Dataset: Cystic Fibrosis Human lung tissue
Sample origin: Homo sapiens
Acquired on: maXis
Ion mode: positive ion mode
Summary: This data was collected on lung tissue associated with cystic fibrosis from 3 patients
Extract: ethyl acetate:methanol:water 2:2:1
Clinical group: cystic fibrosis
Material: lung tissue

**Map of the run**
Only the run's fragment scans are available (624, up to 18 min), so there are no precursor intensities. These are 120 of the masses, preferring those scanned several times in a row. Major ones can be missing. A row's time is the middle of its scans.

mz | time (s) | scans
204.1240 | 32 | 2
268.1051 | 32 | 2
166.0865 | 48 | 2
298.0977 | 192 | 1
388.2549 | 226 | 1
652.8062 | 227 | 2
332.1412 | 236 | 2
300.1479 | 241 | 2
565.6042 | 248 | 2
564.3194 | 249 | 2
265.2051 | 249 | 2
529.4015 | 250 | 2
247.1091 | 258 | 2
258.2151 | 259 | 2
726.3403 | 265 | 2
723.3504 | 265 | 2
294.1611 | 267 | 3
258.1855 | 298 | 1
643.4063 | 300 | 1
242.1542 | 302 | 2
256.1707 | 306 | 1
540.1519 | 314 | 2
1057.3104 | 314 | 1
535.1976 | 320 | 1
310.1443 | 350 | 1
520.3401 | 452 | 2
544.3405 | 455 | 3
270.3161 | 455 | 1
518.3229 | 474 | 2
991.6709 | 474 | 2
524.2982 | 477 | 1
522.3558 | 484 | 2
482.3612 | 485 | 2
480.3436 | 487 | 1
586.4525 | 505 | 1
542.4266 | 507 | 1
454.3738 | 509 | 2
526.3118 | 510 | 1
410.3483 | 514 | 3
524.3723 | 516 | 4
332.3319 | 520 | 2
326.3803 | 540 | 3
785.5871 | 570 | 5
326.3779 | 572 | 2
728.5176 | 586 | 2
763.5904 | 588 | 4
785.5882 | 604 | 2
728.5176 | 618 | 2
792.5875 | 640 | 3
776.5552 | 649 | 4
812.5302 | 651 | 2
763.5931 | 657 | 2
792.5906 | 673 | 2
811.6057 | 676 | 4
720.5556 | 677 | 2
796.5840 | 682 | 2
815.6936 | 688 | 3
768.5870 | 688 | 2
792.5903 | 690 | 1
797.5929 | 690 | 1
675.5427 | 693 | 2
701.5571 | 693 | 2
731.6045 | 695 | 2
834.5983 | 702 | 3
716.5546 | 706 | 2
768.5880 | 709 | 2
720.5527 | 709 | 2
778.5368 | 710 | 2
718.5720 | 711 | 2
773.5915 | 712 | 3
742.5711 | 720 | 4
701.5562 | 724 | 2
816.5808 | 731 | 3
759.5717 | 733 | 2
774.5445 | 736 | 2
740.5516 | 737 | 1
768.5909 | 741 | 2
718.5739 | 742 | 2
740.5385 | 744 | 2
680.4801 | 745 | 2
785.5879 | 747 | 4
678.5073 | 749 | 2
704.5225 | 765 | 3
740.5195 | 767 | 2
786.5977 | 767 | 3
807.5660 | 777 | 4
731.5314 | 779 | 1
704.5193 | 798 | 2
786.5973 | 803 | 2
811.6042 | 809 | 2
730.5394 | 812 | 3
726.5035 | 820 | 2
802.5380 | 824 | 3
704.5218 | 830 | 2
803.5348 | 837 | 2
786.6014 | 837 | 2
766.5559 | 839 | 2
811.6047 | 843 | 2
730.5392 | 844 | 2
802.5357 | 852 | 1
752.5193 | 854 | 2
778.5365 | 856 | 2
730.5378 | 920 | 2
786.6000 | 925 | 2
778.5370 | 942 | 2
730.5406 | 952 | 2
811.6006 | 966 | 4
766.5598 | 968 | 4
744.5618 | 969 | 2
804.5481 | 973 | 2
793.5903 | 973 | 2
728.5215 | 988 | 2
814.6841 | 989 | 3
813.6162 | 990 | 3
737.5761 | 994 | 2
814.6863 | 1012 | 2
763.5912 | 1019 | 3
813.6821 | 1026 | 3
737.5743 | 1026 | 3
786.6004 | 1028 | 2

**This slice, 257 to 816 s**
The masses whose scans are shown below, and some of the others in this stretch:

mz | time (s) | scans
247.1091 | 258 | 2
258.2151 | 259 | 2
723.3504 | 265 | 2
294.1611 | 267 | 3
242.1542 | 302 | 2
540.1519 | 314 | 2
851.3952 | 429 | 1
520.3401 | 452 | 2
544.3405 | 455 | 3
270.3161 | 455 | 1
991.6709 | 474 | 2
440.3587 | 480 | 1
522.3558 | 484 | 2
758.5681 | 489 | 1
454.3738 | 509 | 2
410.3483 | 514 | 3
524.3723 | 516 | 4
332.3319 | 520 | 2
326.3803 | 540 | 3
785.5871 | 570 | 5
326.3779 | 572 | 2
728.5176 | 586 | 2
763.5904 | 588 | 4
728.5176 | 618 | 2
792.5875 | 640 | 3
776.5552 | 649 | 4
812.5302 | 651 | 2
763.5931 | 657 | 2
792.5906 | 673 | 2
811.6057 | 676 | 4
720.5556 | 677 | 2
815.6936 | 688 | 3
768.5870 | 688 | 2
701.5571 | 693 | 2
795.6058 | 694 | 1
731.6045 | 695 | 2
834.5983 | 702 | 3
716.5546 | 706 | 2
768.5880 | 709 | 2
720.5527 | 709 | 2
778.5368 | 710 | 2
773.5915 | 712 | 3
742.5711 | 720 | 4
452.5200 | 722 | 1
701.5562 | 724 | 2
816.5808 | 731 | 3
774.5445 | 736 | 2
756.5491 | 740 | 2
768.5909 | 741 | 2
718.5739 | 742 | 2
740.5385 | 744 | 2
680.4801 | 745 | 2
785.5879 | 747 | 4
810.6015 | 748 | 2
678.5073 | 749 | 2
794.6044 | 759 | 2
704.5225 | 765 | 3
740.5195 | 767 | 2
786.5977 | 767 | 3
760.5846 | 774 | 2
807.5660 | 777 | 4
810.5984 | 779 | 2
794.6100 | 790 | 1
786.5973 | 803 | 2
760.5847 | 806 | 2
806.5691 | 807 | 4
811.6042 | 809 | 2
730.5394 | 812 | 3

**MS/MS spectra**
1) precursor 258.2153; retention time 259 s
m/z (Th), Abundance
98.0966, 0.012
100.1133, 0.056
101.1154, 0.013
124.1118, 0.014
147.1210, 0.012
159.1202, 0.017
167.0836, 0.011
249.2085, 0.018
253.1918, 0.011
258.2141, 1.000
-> Low-mass fragments fit 98.0966 C6H12N+. Formula: undetermined. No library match.

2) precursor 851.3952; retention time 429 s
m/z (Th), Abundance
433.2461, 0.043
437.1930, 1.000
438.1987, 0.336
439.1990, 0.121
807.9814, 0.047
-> Best ion formula, uncertain: C48H60NaO12+.

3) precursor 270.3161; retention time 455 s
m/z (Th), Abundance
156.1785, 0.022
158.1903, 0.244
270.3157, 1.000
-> The ion is C18H40N+. May be an in-source fragment.
Peak assignments: 270.3157 precursor; 158.1903 C10H24N+

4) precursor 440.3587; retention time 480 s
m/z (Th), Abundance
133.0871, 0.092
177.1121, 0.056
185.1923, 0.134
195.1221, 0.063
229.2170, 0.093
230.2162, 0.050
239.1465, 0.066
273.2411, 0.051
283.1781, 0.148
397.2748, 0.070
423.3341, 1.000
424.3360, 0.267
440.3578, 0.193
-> Tentatively CCCCCCCCCCOCCOCCOCCOCCOCCOCCO or a related isomer (C22H46O7, [M+NH4]+).
Peak assignments: 440.3578 precursor; 423.3341 C22H47O7+ (NH3 lost); 283.1781 C12H27O7+; 229.2170 C14H29O2+; 195.1221 C8H19O5+; 185.1923 C12H25O+; 177.1121 C8H17O4+; 133.0871 C6H13O3+

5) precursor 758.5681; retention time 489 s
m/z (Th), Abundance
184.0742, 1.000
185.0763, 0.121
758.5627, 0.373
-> Likely the lipid PC 34:2 (C42H80NO8P, [M+H]+). A better scan would help confirm this.

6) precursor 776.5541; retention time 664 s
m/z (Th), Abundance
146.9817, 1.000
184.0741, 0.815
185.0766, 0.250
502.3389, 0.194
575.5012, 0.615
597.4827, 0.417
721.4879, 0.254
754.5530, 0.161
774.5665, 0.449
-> Best ion formula, uncertain: C45H79NO7P+. A better scan would help confirm this. Much of the strong signal is not assigned to this ion.

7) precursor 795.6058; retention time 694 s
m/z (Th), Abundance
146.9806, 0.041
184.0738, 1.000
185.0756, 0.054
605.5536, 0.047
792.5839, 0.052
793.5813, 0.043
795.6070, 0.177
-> Best ion formula, uncertain: C46H85NO7P+. The selected precursor is its M+1 isotope peak.

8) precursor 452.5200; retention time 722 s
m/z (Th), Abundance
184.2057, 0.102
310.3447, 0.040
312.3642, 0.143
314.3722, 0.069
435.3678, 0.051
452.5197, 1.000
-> Tentatively tris-decyl(methyl)azanium, CCCCCCCCCC[N+](C)(CCCCCCCCCC)CCCCCCCCCC or a related isomer (C31H66N, [M]+). Class: Organonitrogen compounds.
Peak assignments: 452.5197 precursor; 312.3642 C21H46N+; 184.2057 C12H26N+

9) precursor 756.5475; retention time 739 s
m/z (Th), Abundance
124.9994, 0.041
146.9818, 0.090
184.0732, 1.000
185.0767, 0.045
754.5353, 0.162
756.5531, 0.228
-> Best ion formula, uncertain: C42H79NO8P+. A better scan would help confirm this.

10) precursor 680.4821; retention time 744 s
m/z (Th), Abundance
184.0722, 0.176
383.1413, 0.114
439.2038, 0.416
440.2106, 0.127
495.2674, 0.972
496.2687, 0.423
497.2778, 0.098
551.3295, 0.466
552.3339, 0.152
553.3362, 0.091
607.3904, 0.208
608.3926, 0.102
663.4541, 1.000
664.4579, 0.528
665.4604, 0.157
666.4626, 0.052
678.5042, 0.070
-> The ion is C42H67NO4P+.
Peak assignments: 664.4579 C41H63NO4P+ (CH4 lost); 663.4541 C42H64O4P+ (NH3 lost); 607.3904 C38H56O4P+ (C4H11N lost); 551.3295 C34H48O4P+; 495.2674 C30H40O4P+; 439.2038 C26H32O4P+; 383.1413 C22H24O4P+

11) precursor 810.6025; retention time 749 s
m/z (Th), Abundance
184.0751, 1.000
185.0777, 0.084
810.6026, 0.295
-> PC 38:4, C46H84NO8P, [M+H]+; phosphatidylcholine by its class-specific fragments.

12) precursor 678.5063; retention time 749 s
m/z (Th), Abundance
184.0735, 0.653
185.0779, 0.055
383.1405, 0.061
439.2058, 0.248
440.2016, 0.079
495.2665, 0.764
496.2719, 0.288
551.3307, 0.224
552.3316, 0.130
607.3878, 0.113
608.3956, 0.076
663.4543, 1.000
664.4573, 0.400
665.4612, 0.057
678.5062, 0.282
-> PC 28:0, C36H72NO8P, [M+H]+; phosphatidylcholine by its class-specific fragments.

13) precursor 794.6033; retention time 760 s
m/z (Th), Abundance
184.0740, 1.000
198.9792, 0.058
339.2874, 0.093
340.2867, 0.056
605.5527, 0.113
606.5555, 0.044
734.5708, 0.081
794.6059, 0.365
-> [M+H]+ of PC O-38:5, C46H84NO7P (rule-based lipid annotation).
Peak assignments: 794.6059 precursor; 605.5527 C39H73O4+; 340.2867 C20H38NO3+; 339.2874 C21H39O3+; 198.9792 C7H4O5P+

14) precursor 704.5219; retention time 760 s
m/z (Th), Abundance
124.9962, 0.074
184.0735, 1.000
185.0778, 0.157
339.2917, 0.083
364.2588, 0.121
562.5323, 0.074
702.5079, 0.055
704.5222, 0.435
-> phosphatidylcholine; PC 30:1; C38H74NO8P; [M+H]+.
Peak assignments: 704.5222 precursor; 364.2588 C18H39NO4P+; 339.2917 C21H39O3+

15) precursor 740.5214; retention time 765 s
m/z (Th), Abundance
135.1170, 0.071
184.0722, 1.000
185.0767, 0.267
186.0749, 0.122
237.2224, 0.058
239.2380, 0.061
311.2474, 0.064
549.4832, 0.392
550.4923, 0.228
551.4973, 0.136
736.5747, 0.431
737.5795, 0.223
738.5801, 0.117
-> The ion is C41H75NO8P+. Class: Glycerophospholipids.
Peak assignments: 550.4923 C31H69NO4P+; 239.2380 C16H31O+; 237.2224 C16H29O+; 135.1170 C10H15+

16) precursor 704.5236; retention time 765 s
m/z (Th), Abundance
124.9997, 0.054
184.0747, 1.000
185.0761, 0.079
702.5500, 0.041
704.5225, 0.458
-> PC 30:1, C38H74NO8P, [M+H]+; phosphatidylcholine by its class-specific fragments.

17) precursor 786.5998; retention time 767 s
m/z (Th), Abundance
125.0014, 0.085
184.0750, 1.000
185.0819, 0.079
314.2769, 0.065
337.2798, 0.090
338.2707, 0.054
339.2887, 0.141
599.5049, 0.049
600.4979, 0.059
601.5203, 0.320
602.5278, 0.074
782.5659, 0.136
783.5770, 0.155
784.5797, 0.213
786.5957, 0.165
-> Level 3: PC 36:2 | C44H84NO8P | [M+H]+.
Peak assignments: 786.5957 precursor; 601.5203 C39H69O4+; 339.2887 C21H39O3+; 338.2707 C20H36NO3+

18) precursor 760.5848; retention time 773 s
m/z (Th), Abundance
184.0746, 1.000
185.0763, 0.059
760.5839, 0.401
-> [M+H]+ of PC 34:1, C42H82NO8P (rule-based lipid annotation).

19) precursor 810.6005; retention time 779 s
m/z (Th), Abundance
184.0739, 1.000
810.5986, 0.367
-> Lipid: PC 38:4 (C46H84NO8P, [M+H]+).

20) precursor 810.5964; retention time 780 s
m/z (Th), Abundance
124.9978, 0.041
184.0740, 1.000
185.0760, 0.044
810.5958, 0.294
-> Likely the lipid PC 38:4 (C46H84NO8P, [M+H]+). A better scan would help confirm this.

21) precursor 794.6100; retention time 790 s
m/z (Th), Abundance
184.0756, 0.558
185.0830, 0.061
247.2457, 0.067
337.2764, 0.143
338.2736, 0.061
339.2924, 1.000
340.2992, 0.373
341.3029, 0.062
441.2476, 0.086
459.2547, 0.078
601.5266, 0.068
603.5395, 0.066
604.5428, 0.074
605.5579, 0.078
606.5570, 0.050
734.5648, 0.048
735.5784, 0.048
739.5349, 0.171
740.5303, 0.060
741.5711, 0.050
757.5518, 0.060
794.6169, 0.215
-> ether phosphatidylcholine; PC O-38:5; C46H84NO7P; [M+H]+. Only the total of carbons and double bonds is known.
Peak assignments: 794.6169 precursor; 735.5784 C44H80O6P+ (C2H5NO lost); 605.5579 C39H73O4+; 604.5428 C35H75NO4P+; 603.5395 C39H71O4+; 601.5266 C39H69O4+; 459.2547 C23H40O7P+; 340.2992 C24H38N+; 339.2924 C21H39O3+; 337.2764 C21H37O3+

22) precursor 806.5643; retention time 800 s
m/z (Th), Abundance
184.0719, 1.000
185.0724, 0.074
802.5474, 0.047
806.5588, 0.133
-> The ion is C46H81NO8P+. Class: Glycerophospholipids.

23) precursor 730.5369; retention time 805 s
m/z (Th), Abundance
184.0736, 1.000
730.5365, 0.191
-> Likely formula C40H76NO8P ([M+H]+, ion C40H77NO8P+). Class: Glycerophospholipids.

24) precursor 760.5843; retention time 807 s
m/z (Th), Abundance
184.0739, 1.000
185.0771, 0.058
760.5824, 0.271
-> phosphatidylcholine; PC 34:1; C42H82NO8P; [M+H]+.

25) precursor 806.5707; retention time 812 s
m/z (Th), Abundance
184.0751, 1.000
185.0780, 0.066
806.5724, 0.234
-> Level 3: PC 38:6 | C46H80NO8P | [M+H]+. Sum composition; the individual chains are not resolved.

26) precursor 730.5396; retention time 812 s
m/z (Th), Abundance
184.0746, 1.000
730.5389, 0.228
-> Fragments are those of a phosphatidylcholine. Mass fits PC 32:2, C40H76NO8P, as [M+H]+.

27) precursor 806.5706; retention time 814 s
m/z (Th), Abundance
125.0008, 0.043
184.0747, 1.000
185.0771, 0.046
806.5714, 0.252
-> Likely formula C46H80NO8P ([M+H]+, ion C46H81NO8P+). Class: Glycerophospholipids.

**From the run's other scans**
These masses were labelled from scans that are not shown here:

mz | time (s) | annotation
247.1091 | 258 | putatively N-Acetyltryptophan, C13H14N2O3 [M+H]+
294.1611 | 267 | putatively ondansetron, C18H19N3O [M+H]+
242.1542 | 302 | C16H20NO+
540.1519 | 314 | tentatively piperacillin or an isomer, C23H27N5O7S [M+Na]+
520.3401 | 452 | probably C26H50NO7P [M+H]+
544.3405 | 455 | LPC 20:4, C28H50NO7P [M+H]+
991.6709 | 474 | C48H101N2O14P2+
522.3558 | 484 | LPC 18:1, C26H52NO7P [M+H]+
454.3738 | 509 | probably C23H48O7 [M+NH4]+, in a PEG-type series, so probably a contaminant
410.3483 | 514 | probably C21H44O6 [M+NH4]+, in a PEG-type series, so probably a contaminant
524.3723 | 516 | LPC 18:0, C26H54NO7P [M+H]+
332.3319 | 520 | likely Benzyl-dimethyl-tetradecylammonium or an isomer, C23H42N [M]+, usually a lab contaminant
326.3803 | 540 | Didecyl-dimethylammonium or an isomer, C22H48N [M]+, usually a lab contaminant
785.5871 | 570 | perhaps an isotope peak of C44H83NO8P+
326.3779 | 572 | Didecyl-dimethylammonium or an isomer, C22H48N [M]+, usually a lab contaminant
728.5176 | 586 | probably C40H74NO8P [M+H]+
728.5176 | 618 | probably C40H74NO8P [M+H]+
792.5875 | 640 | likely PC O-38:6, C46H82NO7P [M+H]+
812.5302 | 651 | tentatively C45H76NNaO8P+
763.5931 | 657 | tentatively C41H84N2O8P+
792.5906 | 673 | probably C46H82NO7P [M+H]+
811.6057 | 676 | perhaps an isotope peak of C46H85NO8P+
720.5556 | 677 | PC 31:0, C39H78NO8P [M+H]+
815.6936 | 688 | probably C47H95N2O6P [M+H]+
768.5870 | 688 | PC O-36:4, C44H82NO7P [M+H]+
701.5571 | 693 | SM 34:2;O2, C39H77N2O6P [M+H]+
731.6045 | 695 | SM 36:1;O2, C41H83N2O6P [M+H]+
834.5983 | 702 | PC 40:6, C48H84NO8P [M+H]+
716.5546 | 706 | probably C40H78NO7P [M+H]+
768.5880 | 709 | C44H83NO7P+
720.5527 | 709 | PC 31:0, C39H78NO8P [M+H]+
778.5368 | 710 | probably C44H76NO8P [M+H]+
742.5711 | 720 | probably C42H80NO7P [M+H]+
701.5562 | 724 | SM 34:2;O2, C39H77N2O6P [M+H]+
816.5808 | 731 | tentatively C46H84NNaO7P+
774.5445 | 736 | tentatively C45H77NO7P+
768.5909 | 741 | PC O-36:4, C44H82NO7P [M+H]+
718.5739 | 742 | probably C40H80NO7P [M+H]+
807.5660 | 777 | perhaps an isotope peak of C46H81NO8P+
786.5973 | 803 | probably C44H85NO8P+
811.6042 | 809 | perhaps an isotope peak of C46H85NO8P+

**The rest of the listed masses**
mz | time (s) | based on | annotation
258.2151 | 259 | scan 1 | unassigned
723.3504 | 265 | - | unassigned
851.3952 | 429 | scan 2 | tentatively C48H60NaO12+
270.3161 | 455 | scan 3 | C18H40N+
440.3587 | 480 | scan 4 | tentatively CCCCCCCCCCOCCOCCOCCOCCOCCOCCO or an isomer, C22H46O7 [M+NH4]+, usually a lab contaminant
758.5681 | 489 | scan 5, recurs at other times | likely PC 34:2, C42H80NO8P [M+H]+ (perhaps background, or a peak's tail)
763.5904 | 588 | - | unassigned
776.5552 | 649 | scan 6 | tentatively C45H79NO7P+ (the spectrum may be mixed)
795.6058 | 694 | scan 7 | perhaps an isotope peak of C46H85NO7P+
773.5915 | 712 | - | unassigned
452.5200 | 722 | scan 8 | tentatively tris-decyl(methyl)azanium or an isomer, C31H66N [M]+, usually a lab contaminant
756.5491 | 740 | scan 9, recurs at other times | tentatively C42H79NO8P+ (perhaps background, or a peak's tail)
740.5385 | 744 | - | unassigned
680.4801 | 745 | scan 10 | C42H67NO4P+
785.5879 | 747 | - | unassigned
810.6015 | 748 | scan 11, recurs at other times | PC 38:4, C46H84NO8P [M+H]+ (perhaps background, or a peak's tail)
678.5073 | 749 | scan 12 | PC 28:0, C36H72NO8P [M+H]+
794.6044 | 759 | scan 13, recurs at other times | PC O-38:5, C46H84NO7P [M+H]+ (perhaps background, or a peak's tail)
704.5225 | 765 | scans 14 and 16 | PC 30:1, C38H74NO8P [M+H]+
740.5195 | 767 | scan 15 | C41H75NO8P+
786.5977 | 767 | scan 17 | PC 36:2, C44H84NO8P [M+H]+
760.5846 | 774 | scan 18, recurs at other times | PC 34:1, C42H82NO8P [M+H]+ (perhaps background, or a peak's tail)
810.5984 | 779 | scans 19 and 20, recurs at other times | PC 38:4, C46H84NO8P [M+H]+ (perhaps background, or a peak's tail)
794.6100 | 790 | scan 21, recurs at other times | PC O-38:5, C46H84NO7P [M+H]+ (perhaps background, or a peak's tail)
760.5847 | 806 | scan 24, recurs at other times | PC 34:1, C42H82NO8P [M+H]+ (perhaps background, or a peak's tail)
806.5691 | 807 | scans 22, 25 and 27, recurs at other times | PC 38:6, C46H80NO8P [M+H]+ (perhaps background, or a peak's tail)
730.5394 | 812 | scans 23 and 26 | PC 32:2, C40H76NO8P [M+H]+